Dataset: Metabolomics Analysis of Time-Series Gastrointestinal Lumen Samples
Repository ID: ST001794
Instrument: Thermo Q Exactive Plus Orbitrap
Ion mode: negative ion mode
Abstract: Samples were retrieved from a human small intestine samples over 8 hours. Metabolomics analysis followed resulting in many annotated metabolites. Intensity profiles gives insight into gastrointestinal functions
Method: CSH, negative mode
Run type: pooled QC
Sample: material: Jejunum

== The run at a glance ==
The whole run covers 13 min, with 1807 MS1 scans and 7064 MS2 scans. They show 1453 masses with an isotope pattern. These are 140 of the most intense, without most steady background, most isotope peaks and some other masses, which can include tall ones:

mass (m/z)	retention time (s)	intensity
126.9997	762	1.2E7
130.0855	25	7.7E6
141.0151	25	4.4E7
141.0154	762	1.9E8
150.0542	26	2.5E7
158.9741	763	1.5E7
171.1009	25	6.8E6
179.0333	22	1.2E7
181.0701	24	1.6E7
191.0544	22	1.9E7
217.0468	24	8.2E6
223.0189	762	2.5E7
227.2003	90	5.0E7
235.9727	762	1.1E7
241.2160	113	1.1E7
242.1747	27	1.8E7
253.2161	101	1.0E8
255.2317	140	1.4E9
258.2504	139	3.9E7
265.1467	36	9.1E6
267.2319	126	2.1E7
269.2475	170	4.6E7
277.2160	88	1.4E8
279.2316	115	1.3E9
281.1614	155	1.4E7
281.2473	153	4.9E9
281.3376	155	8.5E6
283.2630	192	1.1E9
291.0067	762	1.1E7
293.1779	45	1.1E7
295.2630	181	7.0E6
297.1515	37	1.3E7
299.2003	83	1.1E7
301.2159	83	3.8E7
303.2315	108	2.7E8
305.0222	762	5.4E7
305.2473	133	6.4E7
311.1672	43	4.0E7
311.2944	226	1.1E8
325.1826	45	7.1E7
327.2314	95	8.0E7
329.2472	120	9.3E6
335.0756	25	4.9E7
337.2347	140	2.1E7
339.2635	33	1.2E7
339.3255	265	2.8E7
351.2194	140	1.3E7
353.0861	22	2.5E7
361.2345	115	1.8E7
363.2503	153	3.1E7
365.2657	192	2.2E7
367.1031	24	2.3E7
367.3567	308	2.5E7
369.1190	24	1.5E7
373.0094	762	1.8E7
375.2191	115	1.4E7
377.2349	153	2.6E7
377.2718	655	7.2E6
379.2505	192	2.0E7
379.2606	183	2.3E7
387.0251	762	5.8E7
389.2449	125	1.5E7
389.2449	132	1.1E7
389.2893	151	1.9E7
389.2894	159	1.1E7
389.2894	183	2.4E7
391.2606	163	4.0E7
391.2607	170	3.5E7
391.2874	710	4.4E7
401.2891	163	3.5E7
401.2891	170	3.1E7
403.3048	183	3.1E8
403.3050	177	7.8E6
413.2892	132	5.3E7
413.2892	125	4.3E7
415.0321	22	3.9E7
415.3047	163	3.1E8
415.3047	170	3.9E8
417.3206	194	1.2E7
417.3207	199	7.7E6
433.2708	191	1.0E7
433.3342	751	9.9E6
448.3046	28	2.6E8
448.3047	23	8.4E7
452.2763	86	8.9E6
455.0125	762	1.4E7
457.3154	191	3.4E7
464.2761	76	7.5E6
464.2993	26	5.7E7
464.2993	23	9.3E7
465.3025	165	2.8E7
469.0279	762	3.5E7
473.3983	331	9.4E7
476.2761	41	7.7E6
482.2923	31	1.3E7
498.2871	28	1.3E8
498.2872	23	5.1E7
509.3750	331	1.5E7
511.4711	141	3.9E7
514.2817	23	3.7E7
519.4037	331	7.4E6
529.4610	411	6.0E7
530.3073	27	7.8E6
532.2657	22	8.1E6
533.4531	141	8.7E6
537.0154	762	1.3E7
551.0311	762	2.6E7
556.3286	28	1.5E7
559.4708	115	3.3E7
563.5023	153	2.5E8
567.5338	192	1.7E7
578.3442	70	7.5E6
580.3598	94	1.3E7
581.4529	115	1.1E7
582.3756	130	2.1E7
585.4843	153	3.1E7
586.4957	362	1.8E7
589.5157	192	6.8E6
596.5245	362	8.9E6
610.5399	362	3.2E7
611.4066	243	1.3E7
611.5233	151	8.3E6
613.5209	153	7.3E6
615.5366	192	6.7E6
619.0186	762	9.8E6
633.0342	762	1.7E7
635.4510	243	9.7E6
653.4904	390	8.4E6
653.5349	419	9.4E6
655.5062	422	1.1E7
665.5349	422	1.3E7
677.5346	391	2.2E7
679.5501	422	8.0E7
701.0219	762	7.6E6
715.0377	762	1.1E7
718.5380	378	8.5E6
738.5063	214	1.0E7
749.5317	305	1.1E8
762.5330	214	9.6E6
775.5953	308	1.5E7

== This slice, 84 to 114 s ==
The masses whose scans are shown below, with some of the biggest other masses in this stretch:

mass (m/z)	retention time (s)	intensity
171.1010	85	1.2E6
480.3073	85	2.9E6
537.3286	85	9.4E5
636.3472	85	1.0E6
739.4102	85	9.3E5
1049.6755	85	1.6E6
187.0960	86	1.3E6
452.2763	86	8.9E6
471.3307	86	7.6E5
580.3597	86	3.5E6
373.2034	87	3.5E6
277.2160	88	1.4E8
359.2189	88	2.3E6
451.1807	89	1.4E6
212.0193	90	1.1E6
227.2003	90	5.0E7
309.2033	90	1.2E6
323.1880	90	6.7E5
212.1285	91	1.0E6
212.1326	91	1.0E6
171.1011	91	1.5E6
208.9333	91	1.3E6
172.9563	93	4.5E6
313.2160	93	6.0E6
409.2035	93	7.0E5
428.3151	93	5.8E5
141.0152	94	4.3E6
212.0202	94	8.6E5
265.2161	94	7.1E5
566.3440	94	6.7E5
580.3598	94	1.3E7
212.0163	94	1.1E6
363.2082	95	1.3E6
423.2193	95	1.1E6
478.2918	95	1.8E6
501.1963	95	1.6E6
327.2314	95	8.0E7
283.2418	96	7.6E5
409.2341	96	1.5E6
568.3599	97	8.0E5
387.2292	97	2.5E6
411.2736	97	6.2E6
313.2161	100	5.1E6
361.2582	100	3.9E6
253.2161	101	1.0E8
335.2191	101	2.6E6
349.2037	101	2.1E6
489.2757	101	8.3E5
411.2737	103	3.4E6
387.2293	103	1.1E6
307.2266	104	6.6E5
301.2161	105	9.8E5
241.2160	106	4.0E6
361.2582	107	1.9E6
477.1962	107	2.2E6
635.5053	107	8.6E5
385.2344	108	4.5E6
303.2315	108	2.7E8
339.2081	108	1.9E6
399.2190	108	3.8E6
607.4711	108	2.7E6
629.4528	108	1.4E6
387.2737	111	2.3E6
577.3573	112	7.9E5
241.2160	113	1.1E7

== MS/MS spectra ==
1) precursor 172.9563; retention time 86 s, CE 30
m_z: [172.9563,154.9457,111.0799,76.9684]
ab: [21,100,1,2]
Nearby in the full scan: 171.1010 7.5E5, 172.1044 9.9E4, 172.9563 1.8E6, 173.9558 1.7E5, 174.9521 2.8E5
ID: Ion formula C7H3Cl2O-; adduct and structure open. May be an in-source fragment.

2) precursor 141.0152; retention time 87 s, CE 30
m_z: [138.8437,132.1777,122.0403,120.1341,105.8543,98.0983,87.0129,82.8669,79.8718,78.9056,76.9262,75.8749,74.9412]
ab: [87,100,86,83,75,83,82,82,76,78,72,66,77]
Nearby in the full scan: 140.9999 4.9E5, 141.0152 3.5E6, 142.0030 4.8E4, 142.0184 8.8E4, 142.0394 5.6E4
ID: Likely inorganic or metal-containing ion.

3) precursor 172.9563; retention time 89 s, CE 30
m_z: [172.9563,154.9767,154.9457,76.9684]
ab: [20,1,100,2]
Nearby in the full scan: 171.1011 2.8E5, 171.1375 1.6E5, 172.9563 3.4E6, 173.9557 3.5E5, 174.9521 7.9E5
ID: Ion formula C7H3Cl2O-; adduct and structure open. May be an in-source fragment.

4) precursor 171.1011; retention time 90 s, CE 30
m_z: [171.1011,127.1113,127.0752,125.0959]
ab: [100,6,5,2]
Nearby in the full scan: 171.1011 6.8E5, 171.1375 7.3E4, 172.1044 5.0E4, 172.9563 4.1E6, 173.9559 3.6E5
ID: Tentative composition C9H15O3-.
Peaks: m/z 125.0959 C8H13O- loss of CH2O2; m/z 127.0752 C7H11O2- loss of C2H4O; m/z 127.1113 C8H15O- loss of CO2; m/z 171.1011 C9H15O3- (precursor)

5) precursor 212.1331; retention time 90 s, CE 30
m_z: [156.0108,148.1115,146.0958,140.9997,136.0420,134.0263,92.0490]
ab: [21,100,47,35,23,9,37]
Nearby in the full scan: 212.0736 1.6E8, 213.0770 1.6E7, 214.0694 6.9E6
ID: Not annotated. The spectrum may be mixed.

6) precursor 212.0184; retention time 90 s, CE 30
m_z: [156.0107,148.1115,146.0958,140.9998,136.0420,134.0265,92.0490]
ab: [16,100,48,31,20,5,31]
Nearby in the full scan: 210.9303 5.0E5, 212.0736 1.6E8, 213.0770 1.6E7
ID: Unassigned. The spectrum may be mixed.

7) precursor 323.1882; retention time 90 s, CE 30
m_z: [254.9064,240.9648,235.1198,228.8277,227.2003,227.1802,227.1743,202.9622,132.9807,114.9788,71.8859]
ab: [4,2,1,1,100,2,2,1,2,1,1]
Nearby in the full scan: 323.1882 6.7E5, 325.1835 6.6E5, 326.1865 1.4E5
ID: Formula candidates: C15H31O5S- 0.09.

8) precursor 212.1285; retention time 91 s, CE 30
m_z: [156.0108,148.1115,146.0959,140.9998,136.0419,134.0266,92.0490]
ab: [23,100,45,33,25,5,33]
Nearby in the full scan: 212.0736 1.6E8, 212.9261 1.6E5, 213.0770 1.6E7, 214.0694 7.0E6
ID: Losses from the precursor: CH2O2 + H2O to 148.1115. The spectrum may be mixed.

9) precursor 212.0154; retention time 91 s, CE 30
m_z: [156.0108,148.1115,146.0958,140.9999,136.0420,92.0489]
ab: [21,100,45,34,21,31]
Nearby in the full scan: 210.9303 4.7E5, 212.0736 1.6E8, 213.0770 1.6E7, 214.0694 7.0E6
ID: Not annotated. The spectrum may be mixed.

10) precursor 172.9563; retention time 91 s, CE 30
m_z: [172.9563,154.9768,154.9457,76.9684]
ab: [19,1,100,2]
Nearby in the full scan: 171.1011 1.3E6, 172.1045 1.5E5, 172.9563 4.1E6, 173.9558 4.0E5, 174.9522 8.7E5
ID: Tentative composition C7H3Cl2O-. May be an in-source fragment.

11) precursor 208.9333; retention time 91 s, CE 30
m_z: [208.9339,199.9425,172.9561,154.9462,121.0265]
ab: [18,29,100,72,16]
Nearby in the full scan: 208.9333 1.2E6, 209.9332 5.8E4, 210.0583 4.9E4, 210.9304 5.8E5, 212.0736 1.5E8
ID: Tentative composition C7H4Cl3O-. A better scan would help confirm this.

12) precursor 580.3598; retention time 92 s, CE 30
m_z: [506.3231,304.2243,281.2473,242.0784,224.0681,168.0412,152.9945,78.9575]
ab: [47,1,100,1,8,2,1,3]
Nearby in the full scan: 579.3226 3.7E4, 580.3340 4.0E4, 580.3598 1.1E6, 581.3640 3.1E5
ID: Ion formula C28H55NO9P-; adduct and structure open. Likely class: Glycerophospholipids.
Peaks: m/z 224.0681 C7H15NO5P-; m/z 281.2473 C18H33O2-; m/z 506.3231 C25H49NO7P- loss of C3H6O2

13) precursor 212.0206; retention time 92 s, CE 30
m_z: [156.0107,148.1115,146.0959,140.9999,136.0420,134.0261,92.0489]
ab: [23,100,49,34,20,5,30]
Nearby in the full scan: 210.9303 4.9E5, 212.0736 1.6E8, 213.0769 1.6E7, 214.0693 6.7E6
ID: Unassigned. The spectrum may be mixed.

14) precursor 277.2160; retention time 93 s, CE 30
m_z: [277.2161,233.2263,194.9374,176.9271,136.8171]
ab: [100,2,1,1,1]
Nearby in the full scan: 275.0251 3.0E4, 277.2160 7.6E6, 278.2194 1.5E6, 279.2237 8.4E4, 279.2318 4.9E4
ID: Ion C18H29O2-, likely [M-H]- of C18H30O2; structure open. Likely class: Fatty Acyls.
Peaks: m/z 233.2263 C17H29- loss of CO2; m/z 277.2161 C18H29O2- (precursor)

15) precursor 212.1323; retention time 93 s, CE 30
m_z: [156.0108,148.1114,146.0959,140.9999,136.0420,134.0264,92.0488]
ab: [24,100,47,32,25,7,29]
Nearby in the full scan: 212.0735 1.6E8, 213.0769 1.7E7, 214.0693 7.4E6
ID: Not annotated. The spectrum may be mixed.

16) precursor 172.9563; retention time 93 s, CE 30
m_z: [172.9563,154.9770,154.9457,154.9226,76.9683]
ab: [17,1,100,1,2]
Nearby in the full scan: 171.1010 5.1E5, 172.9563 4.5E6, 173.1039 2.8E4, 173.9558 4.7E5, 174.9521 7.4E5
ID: Tentative composition C7H3Cl2O-. May be an in-source fragment.

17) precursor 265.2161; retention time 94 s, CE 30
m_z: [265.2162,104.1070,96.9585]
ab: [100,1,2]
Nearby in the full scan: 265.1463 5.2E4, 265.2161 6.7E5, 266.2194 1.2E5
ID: Tentative composition C17H29O2-. A better scan would help confirm this.

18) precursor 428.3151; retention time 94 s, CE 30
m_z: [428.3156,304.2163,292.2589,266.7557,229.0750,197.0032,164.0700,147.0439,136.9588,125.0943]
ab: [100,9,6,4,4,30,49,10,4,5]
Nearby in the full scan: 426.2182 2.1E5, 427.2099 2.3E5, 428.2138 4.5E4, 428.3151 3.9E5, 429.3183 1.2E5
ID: Tentatively the lipid FA 18:1 amide of phenylalanine (C27H43NO3, [M-H]-).
Peaks: m/z 147.0439 C9H7O2-; m/z 164.0700 C9H10NO2-; m/z 428.3156 C27H42NO3- (precursor)

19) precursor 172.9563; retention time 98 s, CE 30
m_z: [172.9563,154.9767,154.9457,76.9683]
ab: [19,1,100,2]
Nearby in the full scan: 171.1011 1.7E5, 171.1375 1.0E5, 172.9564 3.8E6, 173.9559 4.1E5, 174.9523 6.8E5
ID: Tentative composition C7H3Cl2O-. May be an in-source fragment.

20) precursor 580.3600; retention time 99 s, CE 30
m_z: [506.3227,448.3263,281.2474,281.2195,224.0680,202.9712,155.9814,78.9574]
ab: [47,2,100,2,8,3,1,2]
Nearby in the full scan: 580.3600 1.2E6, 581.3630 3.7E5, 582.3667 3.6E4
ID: Tentatively the lipid LPC 18:1 (C26H52NO7P, [M+CH3COO]-).
Peaks: m/z 224.0680 C7H15NO5P-; m/z 281.2474 C18H33O2-; m/z 506.3227 C25H49NO7P- loss of C3H6O2

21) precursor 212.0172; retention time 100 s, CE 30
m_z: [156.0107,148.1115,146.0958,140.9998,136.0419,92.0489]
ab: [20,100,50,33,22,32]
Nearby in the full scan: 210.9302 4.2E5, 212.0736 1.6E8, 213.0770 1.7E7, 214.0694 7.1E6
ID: Unknown.

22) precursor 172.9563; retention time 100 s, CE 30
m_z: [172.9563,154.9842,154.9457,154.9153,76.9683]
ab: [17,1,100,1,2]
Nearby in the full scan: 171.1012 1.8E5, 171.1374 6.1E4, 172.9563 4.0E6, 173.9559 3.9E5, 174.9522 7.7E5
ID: Ion formula C7H3Cl2O-; adduct and structure open. May be an in-source fragment.

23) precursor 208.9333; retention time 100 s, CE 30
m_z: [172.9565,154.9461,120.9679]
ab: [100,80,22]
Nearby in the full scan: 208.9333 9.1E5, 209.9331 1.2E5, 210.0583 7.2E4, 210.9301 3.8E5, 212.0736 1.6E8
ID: Ion formula C7H4Cl3O-; adduct and structure open. A better scan would help confirm this.
Peaks: m/z 172.9565 C7H3Cl2O- loss of HCl

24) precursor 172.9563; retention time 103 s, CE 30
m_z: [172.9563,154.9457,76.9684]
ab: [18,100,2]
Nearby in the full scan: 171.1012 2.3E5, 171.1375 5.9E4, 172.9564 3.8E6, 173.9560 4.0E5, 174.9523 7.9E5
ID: Tentative composition C7H3Cl2O-. May be an in-source fragment.

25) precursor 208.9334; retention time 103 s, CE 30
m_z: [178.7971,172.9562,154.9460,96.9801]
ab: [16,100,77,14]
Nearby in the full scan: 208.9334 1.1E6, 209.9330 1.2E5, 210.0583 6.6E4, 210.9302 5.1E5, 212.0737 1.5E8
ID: Ion C7H4Cl3O-, likely [M-H]- of C7H5Cl3O; structure open.
Peaks: m/z 172.9562 C7H3Cl2O- loss of HCl

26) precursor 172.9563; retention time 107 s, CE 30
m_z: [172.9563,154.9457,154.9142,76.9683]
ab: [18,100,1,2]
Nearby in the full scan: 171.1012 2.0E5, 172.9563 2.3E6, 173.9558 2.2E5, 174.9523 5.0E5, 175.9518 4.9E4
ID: Ion formula C7H3Cl2O-; adduct and structure open. May be an in-source fragment.

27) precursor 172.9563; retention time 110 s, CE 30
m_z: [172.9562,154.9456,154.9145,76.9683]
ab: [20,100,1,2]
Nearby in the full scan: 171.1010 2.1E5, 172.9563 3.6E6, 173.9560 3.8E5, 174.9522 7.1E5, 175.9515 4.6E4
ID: Ion formula C7H3Cl2O-; adduct and structure open. May be an in-source fragment.

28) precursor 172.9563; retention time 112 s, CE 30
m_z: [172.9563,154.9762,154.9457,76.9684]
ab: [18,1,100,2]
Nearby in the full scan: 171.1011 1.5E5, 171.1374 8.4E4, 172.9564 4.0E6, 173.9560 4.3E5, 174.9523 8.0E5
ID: Ion formula C7H3Cl2O-; adduct and structure open. May be an in-source fragment.

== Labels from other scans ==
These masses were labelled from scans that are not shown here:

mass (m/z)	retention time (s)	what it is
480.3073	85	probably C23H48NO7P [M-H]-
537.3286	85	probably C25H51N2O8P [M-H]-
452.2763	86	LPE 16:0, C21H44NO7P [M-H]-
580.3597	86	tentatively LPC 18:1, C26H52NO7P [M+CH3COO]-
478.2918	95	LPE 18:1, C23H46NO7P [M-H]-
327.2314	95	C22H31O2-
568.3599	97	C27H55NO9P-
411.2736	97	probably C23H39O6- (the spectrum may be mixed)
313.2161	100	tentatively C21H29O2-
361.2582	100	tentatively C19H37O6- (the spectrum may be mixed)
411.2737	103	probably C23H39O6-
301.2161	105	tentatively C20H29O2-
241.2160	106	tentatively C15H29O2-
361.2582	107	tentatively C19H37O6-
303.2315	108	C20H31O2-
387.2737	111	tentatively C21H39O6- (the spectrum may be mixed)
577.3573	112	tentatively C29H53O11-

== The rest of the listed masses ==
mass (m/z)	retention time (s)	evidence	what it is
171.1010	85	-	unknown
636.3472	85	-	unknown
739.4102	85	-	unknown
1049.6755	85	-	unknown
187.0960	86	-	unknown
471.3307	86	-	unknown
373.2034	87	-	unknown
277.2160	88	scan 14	probably C18H30O2 [M-H]-
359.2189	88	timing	probably [M-H+CH3COONa]- of the molecule that gives 277.2160 (C18H30O2)
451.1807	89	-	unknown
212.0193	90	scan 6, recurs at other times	unknown (perhaps background, or a peak's tail)
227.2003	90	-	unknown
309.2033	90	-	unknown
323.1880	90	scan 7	unknown
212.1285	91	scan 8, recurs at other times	unknown (perhaps background, or a peak's tail)
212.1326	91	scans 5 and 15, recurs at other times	unknown (perhaps background, or a peak's tail)
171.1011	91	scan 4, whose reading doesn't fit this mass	unknown
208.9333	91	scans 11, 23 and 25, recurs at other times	probably C7H5Cl3O [M-H]- (perhaps background, or a peak's tail)
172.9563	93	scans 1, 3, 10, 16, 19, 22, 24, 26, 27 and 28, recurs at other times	probably C7H3Cl2O- (perhaps background, or a peak's tail)
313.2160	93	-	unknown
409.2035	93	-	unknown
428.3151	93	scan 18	tentatively FA 18:1 amide of phenylalanine, C27H43NO3 [M-H]-
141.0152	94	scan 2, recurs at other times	probably an inorganic or metal-containing ion (perhaps background, or a peak's tail)
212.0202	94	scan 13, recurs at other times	unknown (perhaps background, or a peak's tail)
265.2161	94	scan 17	tentatively C17H29O2-
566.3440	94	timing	probably [M+HCOO]- of the molecule that gives 580.3598 (tentatively LPC 18:1)
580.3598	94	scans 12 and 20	tentatively LPC 18:1, C26H52NO7P [M+CH3COO]-
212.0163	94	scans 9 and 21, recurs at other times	unknown (perhaps background, or a peak's tail)
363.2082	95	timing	probably [M+Cl]- of the molecule that gives 327.2314 (C22H32O2)
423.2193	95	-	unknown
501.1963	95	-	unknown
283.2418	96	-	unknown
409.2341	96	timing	probably [M-H+CH3COONa]- of the molecule that gives 327.2314 (C22H32O2)
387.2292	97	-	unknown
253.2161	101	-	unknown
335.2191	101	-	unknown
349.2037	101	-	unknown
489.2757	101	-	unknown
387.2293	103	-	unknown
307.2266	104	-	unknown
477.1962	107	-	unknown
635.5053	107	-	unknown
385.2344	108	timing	probably [M-H+CH3COONa]- of the molecule that gives 303.2315 (C20H32O2)
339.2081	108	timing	probably [M+Cl]- of the molecule that gives 303.2315 (C20H32O2)
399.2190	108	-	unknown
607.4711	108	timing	probably [2M-H]- of the molecule that gives 303.2315 (C20H32O2)
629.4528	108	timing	probably [2M+Na-2H]- of the molecule that gives 303.2315 (C20H32O2)
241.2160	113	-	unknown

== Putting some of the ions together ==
- At 88 s, 2 masses probably come from one molecule, C18H30O2: 277.2160 [M-H]- and 359.2189 [M-H+CH3COONa]-.
- At 94 s, 2 masses probably come from one molecule, tentatively LPC 18:1 (C26H52NO7P): 580.3598 [M+CH3COO]- and 566.3440 [M+HCOO]-.
- At 95 s, 3 masses probably come from one molecule, C22H32O2: 327.2314 [M-H]-, 363.2082 [M+Cl]- and 409.2341 [M-H+CH3COONa]-.
- At 108 s, 5 masses probably come from one molecule, C20H32O2: 303.2315 [M-H]-, 339.2081 [M+Cl]-, 385.2344 [M-H+CH3COONa]-, 607.4711 [2M-H]- and 629.4528 [2M+Na-2H]-.